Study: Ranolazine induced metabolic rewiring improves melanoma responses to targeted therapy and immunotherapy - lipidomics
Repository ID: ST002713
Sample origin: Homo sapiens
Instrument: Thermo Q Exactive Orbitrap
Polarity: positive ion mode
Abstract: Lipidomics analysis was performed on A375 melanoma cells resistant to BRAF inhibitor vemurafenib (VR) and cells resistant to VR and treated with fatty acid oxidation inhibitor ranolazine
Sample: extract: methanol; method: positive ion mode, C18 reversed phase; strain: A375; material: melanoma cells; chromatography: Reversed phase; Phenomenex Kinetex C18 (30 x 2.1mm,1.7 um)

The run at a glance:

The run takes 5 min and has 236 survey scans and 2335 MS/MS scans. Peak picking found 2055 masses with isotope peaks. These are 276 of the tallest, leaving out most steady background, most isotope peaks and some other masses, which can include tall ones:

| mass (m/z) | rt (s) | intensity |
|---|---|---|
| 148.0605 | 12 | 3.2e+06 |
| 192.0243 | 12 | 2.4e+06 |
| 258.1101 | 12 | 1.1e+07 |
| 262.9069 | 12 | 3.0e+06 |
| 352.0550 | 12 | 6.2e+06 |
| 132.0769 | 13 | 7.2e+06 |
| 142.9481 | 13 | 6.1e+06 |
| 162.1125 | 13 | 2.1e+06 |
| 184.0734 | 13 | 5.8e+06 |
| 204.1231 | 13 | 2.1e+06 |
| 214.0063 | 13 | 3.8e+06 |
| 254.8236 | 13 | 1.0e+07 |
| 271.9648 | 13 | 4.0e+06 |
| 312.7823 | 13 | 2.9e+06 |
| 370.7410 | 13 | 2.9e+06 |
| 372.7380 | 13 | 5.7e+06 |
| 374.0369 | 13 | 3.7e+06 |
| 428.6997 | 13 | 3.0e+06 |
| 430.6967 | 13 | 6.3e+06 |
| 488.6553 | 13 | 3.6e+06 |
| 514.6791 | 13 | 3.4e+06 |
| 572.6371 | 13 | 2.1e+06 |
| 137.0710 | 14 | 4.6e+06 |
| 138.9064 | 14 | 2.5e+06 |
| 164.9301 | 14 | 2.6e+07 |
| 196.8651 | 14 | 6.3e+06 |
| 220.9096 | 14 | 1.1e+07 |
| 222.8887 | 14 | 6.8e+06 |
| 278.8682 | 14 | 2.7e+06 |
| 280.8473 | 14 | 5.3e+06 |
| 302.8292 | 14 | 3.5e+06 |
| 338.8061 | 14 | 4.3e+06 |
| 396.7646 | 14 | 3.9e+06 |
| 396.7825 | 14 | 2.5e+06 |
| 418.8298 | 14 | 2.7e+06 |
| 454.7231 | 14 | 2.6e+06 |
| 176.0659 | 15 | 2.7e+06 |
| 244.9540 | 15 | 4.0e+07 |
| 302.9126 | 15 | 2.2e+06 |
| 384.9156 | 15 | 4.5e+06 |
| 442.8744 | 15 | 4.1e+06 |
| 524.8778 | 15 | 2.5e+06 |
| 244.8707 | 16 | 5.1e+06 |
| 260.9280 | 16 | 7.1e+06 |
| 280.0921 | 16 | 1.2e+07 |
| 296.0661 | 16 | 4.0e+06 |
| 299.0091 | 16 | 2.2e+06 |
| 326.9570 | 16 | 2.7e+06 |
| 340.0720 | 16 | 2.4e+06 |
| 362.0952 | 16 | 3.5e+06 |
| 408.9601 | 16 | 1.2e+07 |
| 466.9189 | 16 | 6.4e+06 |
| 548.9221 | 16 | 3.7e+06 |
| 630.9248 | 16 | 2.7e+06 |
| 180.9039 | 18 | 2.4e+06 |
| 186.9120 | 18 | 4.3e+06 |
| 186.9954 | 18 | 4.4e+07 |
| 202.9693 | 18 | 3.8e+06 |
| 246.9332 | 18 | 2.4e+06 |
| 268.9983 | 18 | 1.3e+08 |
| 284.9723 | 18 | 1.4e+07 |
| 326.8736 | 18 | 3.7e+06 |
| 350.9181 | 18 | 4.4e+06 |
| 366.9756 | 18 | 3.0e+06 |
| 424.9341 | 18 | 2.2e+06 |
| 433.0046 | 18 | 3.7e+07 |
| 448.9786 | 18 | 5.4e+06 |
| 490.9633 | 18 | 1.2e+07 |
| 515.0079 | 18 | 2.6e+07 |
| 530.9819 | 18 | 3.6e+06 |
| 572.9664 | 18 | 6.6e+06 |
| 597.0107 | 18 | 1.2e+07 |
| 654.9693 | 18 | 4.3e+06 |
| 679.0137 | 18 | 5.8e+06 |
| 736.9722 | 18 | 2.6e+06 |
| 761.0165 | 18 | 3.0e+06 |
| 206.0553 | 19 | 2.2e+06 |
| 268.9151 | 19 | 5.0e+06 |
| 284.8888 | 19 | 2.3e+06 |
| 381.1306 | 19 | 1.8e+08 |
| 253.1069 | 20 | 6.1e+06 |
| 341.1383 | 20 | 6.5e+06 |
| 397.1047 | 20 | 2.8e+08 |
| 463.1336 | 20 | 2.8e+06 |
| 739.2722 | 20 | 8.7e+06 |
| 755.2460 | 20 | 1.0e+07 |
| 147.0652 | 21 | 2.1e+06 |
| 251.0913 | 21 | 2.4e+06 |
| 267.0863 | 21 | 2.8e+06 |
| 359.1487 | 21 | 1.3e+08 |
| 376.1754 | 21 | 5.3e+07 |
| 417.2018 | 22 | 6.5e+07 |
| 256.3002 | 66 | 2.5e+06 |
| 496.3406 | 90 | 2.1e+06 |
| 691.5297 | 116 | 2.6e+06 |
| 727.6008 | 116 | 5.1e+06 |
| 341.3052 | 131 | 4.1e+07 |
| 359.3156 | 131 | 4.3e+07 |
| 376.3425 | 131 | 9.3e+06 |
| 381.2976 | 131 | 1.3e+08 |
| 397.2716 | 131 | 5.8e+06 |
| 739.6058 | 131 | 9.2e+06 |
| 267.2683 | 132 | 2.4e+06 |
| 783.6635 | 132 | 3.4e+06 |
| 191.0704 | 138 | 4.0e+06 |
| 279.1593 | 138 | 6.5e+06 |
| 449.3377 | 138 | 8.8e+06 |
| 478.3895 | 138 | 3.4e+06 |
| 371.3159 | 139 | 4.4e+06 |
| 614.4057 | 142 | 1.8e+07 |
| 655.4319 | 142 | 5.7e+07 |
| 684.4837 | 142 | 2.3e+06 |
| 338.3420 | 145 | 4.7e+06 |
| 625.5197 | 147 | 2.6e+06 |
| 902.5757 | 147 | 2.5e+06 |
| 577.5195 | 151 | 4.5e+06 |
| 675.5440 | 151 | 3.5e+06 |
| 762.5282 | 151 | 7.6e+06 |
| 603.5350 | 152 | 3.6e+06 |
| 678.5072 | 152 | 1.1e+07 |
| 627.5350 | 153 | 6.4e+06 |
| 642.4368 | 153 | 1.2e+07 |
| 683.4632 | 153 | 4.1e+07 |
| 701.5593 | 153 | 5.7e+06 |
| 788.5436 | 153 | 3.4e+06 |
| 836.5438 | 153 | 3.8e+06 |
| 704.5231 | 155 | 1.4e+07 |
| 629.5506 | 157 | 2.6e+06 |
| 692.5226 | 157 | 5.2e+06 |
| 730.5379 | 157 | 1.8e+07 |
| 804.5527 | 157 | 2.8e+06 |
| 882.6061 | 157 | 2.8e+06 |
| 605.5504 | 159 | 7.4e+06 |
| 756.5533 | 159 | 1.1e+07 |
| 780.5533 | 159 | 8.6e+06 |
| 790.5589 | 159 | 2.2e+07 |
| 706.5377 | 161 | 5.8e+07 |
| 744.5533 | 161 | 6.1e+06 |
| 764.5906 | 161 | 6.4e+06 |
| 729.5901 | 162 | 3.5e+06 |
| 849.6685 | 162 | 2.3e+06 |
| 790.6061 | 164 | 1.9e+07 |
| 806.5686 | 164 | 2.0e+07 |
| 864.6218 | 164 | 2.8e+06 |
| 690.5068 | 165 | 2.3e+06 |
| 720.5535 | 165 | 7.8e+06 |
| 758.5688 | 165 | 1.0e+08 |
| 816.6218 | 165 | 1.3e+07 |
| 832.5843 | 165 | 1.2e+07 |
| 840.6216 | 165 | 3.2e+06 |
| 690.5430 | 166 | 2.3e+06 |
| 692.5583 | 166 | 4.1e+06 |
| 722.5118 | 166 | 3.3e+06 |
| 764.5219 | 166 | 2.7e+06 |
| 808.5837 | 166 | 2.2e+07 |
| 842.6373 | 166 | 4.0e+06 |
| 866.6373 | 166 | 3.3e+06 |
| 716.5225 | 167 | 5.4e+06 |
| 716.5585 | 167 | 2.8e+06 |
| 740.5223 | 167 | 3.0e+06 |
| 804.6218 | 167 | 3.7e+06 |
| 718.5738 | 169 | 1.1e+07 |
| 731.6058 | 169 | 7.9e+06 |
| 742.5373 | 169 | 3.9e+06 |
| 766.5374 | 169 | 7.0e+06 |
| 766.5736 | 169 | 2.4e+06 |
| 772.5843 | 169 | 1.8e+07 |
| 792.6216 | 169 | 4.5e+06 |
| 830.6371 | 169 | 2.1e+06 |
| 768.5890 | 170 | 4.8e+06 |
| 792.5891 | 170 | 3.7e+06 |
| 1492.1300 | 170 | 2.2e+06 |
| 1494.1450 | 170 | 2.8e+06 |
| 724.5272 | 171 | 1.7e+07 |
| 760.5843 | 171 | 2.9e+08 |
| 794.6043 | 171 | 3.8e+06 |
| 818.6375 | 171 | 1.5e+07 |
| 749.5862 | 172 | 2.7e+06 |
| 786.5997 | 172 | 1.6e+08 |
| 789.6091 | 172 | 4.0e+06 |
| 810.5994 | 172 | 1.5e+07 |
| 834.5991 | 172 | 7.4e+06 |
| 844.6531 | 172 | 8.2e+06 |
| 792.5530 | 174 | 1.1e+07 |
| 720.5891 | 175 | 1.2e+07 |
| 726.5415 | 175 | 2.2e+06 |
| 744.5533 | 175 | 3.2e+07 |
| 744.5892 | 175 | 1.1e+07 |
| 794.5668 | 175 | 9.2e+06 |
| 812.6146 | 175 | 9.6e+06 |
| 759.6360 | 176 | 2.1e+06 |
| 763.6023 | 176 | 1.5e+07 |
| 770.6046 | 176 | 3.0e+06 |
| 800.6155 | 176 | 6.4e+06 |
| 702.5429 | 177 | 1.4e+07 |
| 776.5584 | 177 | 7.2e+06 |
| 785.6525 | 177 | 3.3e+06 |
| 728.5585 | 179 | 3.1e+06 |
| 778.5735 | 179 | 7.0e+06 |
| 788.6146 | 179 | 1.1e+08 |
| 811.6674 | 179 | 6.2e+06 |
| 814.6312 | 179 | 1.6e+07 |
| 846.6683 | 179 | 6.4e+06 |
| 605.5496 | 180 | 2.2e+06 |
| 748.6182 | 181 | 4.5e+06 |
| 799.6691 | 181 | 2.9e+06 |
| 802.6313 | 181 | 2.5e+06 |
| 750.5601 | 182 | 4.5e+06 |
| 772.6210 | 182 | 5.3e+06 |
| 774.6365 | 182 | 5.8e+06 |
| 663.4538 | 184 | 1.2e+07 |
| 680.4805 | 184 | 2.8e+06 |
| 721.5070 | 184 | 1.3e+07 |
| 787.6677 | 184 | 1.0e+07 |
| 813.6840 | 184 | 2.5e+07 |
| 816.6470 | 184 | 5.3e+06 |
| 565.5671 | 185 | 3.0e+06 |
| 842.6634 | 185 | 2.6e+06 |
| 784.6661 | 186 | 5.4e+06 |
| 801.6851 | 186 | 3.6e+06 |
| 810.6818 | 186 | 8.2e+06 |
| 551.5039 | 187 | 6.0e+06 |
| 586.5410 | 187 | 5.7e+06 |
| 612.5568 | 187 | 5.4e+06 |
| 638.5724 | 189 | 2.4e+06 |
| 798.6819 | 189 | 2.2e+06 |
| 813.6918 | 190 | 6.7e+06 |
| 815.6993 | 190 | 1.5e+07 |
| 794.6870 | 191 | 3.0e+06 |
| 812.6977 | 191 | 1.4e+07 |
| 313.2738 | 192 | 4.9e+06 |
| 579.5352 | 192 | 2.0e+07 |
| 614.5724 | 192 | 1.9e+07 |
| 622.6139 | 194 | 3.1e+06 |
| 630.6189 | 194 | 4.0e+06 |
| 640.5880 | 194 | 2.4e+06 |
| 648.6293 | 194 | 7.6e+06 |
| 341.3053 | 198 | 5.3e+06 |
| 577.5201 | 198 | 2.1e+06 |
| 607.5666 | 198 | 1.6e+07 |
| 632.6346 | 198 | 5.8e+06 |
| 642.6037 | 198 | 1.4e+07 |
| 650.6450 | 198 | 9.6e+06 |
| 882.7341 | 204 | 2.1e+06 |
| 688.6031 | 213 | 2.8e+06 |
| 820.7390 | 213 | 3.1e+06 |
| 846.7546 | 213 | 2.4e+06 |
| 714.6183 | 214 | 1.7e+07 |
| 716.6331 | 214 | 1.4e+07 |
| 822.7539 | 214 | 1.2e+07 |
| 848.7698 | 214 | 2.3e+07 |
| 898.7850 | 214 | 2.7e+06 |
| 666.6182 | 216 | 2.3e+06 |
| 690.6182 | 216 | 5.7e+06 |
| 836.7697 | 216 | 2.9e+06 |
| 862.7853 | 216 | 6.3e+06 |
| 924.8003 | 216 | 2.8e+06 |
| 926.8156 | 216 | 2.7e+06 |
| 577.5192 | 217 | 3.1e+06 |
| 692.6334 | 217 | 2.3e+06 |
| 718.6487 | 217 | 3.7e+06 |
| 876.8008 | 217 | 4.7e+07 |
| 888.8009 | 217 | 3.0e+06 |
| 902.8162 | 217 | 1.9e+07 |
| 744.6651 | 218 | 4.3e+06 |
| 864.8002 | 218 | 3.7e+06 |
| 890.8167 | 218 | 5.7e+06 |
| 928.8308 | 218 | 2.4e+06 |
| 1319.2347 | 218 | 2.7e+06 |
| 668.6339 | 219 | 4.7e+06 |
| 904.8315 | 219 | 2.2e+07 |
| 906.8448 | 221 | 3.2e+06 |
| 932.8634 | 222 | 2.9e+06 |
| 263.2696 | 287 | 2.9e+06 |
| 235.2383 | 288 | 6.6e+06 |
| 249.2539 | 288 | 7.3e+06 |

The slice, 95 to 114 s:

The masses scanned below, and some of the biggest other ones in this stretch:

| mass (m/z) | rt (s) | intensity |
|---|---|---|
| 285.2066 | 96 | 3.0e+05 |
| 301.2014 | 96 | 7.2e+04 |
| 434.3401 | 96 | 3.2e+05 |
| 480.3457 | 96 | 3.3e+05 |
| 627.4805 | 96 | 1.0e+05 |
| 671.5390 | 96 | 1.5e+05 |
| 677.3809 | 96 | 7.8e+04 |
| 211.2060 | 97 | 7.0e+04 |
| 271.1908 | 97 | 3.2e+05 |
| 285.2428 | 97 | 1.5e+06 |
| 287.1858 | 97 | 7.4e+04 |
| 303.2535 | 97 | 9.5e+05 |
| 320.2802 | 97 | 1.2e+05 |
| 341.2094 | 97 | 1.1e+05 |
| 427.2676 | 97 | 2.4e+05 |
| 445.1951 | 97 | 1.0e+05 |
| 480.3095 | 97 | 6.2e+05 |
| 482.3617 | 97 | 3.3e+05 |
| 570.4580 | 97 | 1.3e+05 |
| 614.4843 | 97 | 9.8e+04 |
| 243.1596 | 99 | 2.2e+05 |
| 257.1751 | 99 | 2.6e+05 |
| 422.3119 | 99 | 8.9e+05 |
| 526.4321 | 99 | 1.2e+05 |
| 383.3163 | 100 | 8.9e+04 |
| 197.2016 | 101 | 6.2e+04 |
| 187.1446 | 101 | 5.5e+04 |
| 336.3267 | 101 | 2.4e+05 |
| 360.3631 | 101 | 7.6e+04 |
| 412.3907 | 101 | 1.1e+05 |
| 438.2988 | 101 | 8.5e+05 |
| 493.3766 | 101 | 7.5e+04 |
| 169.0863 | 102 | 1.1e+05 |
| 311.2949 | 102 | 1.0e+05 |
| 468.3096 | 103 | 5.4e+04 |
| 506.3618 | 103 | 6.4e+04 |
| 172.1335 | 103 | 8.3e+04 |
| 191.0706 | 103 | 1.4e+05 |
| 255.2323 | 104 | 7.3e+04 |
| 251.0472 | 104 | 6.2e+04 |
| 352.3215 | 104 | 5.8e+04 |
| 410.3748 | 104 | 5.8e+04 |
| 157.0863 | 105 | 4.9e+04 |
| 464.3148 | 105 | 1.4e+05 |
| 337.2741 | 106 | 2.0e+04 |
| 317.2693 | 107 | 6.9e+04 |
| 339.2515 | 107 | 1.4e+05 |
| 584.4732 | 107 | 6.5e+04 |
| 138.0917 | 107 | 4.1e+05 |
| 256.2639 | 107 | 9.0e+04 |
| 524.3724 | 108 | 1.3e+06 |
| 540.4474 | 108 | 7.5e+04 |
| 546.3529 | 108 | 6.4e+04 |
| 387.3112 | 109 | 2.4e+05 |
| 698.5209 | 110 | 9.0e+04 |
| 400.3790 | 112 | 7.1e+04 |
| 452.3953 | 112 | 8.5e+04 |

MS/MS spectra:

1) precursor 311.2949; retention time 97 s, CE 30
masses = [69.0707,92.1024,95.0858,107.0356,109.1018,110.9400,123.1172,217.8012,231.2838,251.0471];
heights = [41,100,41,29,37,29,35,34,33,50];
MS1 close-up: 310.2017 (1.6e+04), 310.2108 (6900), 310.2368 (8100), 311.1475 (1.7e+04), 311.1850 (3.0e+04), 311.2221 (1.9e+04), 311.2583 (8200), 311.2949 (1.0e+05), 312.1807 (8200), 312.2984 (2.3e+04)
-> Ion formula C20H39O2+; adduct and structure open. This scan alone may not settle the call. Much of the strong signal is not assigned to this ion. The spectrum may be mixed.

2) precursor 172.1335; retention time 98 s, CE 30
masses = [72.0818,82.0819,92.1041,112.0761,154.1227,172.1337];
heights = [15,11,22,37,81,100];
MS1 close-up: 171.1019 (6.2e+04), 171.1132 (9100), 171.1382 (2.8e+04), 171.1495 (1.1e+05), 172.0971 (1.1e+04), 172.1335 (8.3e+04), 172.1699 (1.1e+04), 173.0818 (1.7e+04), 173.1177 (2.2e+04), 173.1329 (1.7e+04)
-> Ion C9H18NO2+, likely [M+H]+ of C9H17NO2; structure open.
Peak assignments:
  m/z 72.0818 C4H10N+
  m/z 112.0761 C6H10NO+ (loss of C3H8O)
  m/z 154.1227 C9H16NO+ (loss of H2O)
  m/z 172.1337 precursor

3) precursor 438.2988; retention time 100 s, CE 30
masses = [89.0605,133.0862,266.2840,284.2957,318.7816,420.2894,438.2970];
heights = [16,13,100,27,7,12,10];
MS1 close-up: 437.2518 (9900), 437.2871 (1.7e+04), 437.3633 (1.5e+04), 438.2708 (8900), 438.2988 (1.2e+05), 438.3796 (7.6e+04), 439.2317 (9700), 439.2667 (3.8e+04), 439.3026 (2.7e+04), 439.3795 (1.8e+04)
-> Ion formula C21H45NO6P+; adduct and structure open.

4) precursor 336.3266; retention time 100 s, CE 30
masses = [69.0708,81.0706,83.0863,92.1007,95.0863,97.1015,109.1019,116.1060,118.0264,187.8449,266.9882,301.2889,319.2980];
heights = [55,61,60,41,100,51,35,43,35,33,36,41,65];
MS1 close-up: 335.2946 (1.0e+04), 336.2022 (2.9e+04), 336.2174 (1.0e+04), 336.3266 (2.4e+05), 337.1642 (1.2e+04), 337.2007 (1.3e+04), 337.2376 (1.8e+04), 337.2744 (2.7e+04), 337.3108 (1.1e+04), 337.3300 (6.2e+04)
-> Ion formula C22H42NO+; adduct and structure open.
Peak assignments:
  m/z 69.0708 C5H9+
  m/z 81.0706 C6H9+
  m/z 83.0863 C6H11+
  m/z 95.0863 C7H11+
  m/z 97.1015 C7H13+
  m/z 109.1019 C8H13+

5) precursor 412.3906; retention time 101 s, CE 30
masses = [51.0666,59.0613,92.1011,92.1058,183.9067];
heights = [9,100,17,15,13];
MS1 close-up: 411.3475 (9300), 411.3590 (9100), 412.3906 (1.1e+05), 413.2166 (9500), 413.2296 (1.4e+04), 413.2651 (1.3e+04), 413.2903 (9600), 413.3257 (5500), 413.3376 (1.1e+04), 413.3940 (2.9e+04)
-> Tentative formulas, best first: C24H50N3O2+, score 0.20. By mass alone: 59.0613 C2H7N2+.

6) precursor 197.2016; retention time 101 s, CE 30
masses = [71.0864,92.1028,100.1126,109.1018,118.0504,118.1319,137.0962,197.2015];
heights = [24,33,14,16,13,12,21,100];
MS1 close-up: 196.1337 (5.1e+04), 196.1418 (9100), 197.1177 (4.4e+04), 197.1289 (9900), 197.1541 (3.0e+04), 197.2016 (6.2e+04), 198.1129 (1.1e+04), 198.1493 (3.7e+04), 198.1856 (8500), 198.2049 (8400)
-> Ion formula probably C12H25N2+. This scan alone may not settle the call. The spectrum may be mixed.

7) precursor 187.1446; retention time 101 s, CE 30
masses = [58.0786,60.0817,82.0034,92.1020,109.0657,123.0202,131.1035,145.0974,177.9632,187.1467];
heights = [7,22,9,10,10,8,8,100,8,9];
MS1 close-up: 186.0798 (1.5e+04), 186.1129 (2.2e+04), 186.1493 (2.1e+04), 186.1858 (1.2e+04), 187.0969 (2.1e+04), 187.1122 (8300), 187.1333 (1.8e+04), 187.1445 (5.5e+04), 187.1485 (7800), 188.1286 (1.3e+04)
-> Ion formula probably C9H19N2O2+. The spectrum may be mixed.
Peak assignments:
  m/z 60.0817 C3H10N+
  m/z 109.0657 C7H9O+
  m/z 145.0974 C6H13N2O2+ (loss of C3H6)
  m/z 187.1467 precursor

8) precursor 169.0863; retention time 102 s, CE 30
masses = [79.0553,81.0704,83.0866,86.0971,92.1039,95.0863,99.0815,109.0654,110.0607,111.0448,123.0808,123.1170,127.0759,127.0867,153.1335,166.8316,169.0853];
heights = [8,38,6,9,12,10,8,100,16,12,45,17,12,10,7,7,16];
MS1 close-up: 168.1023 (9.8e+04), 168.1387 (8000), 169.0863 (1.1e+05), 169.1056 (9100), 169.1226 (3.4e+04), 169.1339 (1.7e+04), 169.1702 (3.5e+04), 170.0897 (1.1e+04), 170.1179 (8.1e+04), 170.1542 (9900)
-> Ion formula C9H13O3+; adduct and structure open.
Peak assignments:
  m/z 79.0553 C6H7+ (loss of C3H6O3)
  m/z 81.0704 C6H9+ (loss of C3H4O3)
  m/z 83.0866 C6H11+ (loss of C3H2O3)
  m/z 95.0863 C7H11+ (loss of C2H2O3)
  m/z 99.0815 C6H11O+ (loss of C3H2O2)
  m/z 109.0654 C7H9O+ (loss of C2H4O2)
  m/z 111.0448 C6H7O2+ (loss of C3H6O)
  m/z 123.0808 C8H11O+ (loss of CH2O2)
  m/z 127.0759 C7H11O2+ (loss of C2H2O)
  m/z 169.0853 precursor

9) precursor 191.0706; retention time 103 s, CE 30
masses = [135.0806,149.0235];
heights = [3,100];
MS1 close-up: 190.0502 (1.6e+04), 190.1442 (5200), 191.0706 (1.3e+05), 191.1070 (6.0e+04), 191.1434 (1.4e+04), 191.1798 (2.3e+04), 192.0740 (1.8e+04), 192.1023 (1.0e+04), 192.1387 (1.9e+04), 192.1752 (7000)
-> Ion formula C11H11O3+; adduct and structure open.
Peak assignments:
  m/z 149.0235 C8H5O3+ (loss of C3H6)

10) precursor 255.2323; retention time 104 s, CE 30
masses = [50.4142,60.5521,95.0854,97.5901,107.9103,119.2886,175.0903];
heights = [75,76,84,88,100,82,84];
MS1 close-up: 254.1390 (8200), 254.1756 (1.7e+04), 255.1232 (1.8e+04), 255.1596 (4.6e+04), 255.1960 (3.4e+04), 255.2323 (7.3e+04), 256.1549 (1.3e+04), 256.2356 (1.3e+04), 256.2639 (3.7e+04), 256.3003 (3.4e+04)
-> Ion formula C16H31O2+; adduct and structure open. This scan alone may not settle the call. Much of the strong signal is not assigned to this ion. The spectrum may be mixed.

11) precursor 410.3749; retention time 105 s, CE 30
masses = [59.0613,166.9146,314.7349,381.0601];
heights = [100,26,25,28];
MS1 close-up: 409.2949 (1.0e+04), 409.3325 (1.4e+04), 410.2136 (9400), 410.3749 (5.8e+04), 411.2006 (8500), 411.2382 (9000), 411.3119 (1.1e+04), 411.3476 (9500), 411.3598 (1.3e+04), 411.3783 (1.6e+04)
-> Ion formula probably C27H49NNa+. Another ion of the same compound would help confirm this. Much of the strong signal is not assigned to this ion.

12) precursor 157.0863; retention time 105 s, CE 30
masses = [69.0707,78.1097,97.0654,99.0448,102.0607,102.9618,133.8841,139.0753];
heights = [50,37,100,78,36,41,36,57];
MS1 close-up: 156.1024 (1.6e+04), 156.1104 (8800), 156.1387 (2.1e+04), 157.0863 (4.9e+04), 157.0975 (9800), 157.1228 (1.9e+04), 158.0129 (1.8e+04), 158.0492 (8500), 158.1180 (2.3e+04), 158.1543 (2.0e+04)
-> Ion formula probably C8H13O3+. The spectrum may be mixed.
Candidates for C8H12O3 [M+H]+, with the chance of each:
  4,5-dimethyloxepane-2,7-dione, CC1CC(=O)OC(=O)CC1C (14%)
  6-ethyl-5-methyloxane-2,4-dione, CCC1OC(=O)CC(=O)C1C (5%)
  3-methyl-5-(2-oxopropyl)oxolan-2-one, CC(=O)CC1CC(C)C(=O)O1 (4%)
  3-acetyl-5-ethyloxolan-2-one, CCC1CC(C(C)=O)C(=O)O1 (3%)
  not listed (74%)
Peak assignments:
  m/z 69.0707 C5H9+ (loss of C3H4O3)
  m/z 97.0654 C6H9O+ (loss of C2H4O2)
  m/z 99.0448 C5H7O2+ (loss of C3H6O)
  m/z 139.0753 C8H11O2+ (loss of H2O)

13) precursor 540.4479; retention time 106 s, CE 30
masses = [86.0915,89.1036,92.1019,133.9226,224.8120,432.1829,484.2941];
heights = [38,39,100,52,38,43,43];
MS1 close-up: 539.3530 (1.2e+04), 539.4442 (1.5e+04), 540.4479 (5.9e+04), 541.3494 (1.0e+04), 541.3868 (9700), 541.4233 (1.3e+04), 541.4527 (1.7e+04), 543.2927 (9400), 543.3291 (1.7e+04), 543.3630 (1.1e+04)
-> Ion formula probably C28H62NO8+. This scan alone may not settle the call. Much of the strong signal is not assigned to this ion.

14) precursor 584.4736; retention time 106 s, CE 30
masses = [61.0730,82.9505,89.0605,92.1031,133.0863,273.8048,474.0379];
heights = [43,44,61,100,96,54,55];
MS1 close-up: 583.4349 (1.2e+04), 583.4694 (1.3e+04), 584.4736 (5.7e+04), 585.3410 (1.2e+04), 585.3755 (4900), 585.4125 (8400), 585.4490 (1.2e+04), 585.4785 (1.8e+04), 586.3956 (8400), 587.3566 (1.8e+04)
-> Ion C30H66NO9+, likely [M+NH4]+ of C30H62O9; structure open. Much of the strong signal is not assigned to this ion.

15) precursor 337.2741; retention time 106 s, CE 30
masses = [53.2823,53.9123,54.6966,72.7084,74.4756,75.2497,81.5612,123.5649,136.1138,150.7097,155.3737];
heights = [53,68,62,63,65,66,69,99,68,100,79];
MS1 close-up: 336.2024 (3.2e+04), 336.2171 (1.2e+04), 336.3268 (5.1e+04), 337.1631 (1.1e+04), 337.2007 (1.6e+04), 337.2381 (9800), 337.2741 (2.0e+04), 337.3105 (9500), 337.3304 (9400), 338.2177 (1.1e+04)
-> Ion formula probably C21H37O3+. Another ion of the same compound would help confirm this. Much of the strong signal is not assigned to this ion. The spectrum may be mixed.

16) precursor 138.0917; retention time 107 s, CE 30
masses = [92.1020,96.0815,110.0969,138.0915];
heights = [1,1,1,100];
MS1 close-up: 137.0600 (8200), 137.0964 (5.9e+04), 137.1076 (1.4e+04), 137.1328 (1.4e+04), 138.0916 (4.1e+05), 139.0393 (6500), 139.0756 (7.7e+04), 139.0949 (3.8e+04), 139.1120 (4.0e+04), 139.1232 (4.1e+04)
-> Ion formula C8H12NO+; adduct and structure open. This scan alone may not settle the call.
Peak assignments:
  m/z 96.0815 C6H10N+ (loss of C2H2O)
  m/z 110.0969 C7H12N+ (loss of CO)
  m/z 138.0915 precursor

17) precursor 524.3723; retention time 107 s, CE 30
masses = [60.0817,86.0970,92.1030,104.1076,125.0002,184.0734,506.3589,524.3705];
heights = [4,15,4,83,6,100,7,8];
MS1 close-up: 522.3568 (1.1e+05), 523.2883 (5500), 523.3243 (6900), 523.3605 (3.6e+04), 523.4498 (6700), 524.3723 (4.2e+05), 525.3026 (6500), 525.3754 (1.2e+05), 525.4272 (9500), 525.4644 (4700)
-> [M+H]+ of LPC 18:0, C26H54NO7P (rule-based lipid annotation).
Peak assignments:
  m/z 60.0817 C3H10N+
  m/z 86.0970 C5H12N+
  m/z 104.1076 C5H14NO+
  m/z 125.0002 C2H6O4P+
  m/z 184.0734 C5H15NO4P+
  m/z 524.3705 precursor

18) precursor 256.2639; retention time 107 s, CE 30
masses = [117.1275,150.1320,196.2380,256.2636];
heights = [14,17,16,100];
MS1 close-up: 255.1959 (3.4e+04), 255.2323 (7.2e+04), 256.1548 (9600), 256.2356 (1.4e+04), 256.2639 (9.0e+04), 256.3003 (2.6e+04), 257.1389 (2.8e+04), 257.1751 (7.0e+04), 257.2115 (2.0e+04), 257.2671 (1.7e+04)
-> Ion formula probably C16H34NO+. Possibly formed in the source.

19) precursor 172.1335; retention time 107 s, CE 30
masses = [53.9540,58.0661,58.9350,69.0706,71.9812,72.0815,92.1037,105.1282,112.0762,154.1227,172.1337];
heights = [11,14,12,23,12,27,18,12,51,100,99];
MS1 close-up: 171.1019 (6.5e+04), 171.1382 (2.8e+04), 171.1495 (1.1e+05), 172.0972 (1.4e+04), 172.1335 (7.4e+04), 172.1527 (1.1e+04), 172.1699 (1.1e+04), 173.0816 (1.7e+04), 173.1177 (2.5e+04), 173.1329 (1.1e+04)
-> Ion C9H18NO2+, likely [M+H]+ of C9H17NO2; structure open. This scan alone may not settle the call.
Peak assignments:
  m/z 58.0661 C3H8N+
  m/z 69.0706 C5H9+
  m/z 72.0815 C4H10N+
  m/z 112.0762 C6H10NO+ (loss of C3H8O)
  m/z 154.1227 C9H16NO+ (loss of H2O)
  m/z 172.1337 precursor

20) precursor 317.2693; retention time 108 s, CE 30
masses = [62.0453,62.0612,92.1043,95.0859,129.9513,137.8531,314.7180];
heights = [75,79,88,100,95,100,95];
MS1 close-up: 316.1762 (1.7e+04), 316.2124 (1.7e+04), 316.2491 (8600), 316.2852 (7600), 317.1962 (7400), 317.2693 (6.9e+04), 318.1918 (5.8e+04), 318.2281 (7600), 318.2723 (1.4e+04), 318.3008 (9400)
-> Ion formula probably C18H37O4+. Much of the strong signal is not assigned to this ion.

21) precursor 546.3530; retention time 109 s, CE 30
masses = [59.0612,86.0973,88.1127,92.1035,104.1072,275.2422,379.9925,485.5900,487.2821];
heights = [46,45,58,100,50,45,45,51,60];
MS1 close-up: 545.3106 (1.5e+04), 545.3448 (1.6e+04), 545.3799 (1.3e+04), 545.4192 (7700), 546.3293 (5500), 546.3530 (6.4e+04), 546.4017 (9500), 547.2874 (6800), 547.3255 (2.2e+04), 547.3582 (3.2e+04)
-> Elutes with scan 17, and together they fit one molecule, C26H54NO7P, as [M+H]+ there and [M+Na]+ here. The ion is then C26H54NNaO7P+.

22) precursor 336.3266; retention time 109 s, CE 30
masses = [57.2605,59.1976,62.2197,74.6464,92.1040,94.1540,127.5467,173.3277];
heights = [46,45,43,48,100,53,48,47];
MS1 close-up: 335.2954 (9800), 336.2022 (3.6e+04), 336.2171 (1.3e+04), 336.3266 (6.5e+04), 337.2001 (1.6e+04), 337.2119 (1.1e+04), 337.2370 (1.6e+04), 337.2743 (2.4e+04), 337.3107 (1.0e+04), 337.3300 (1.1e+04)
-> Ion formula probably C22H42NO+. This scan alone may not settle the call. Much of the strong signal is not assigned to this ion. The spectrum may be mixed.

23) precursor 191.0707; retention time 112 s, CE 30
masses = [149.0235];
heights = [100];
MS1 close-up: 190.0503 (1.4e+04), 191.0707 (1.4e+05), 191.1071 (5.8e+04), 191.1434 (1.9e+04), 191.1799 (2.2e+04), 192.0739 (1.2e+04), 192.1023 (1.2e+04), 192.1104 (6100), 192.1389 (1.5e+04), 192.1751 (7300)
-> Ion formula C11H11O3+; adduct and structure open.
Candidates for C11H12O4 [M+H-H2O]+, with the chance of each:
  2-propoxycarbonylbenzoic acid, CCCOC(=O)c1ccccc1C(=O)O (40%)
  not listed (60%)
Peak assignments:
  m/z 149.0235 C8H5O3+ (loss of C3H6)

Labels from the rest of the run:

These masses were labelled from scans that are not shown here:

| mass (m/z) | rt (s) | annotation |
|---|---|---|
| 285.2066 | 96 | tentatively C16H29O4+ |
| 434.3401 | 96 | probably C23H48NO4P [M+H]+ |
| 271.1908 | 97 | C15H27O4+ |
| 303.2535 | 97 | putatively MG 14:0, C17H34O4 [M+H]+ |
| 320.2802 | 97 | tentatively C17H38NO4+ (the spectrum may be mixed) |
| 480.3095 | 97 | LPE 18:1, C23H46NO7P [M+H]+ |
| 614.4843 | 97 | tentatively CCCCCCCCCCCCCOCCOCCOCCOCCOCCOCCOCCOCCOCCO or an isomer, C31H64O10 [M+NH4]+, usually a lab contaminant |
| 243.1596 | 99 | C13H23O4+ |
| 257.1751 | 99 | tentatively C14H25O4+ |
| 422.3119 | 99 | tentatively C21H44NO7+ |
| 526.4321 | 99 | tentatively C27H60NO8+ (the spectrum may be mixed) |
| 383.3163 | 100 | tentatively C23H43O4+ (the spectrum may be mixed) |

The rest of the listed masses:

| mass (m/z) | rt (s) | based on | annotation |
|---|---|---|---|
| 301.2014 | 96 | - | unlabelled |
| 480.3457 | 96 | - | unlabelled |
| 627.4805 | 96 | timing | probably [2M+Na]+ of the molecule that gives 303.2535 (putatively MG 14:0) |
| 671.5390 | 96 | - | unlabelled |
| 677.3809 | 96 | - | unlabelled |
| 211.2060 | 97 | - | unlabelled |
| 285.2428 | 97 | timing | probably [M+H-H2O]+ of the molecule that gives 303.2535 (putatively MG 14:0) |
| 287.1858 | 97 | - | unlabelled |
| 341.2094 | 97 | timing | probably [M+K]+ of the molecule that gives 303.2535 (putatively MG 14:0) |
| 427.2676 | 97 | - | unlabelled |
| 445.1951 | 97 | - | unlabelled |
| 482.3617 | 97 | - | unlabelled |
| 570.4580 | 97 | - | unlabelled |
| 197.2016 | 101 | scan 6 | tentatively C12H25N2+ (the spectrum may be mixed) |
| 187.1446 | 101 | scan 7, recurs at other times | tentatively C9H19N2O2+ (the spectrum may be mixed) (perhaps background, or a peak's tail) |
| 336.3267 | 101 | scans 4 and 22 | C22H42NO+ |
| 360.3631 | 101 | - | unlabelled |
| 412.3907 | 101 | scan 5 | unlabelled |
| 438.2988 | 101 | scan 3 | probably C21H45NO6P+ |
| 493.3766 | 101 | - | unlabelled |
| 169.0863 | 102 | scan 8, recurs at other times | C9H13O3+ (perhaps background, or a peak's tail) |
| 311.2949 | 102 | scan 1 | probably C20H39O2+ (the spectrum may be mixed) |
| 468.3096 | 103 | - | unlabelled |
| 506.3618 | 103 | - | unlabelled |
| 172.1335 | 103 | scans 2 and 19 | probably C9H17NO2 [M+H]+ |
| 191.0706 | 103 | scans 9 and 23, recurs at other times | C11H11O3+ (perhaps background, or a peak's tail) |
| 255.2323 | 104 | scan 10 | probably C16H31O2+ (the spectrum may be mixed) |
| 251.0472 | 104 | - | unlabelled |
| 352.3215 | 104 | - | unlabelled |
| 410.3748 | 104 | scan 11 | tentatively C27H49NNa+ (the spectrum may be mixed) |
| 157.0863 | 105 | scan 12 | tentatively C8H13O3+ (the spectrum may be mixed) |
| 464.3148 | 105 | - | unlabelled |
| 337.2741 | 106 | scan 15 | tentatively C21H37O3+ (the spectrum may be mixed) |
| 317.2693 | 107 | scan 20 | tentatively C18H37O4+ (the spectrum may be mixed) |
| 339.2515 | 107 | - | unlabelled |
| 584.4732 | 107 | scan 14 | probably C30H62O9 [M+NH4]+ (the spectrum may be mixed) |
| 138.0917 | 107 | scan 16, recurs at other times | probably C8H12NO+ (perhaps background, or a peak's tail) |
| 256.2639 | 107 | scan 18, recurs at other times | tentatively C16H34NO+ (perhaps background, or a peak's tail) |
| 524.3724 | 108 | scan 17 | LPC 18:0, C26H54NO7P [M+H]+ |
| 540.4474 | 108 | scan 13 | tentatively C28H62NO8+ (the spectrum may be mixed) |
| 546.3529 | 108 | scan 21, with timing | probably [M+Na]+ of the molecule that gives 524.3724 (LPC 18:0) |
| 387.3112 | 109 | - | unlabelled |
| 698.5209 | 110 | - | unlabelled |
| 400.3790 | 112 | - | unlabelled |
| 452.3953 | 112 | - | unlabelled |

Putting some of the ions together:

- At 97 s, 4 masses probably come from one molecule, putatively MG 14:0 (C17H34O4): 303.2535 [M+H]+, 341.2094 [M+K]+, 285.2428 [M+H-H2O]+ and 627.4805 [2M+Na]+.
- At 108 s, 2 masses probably come from one molecule, LPC 18:0 (C26H54NO7P): 524.3724 [M+H]+ and 546.3529 [M+Na]+.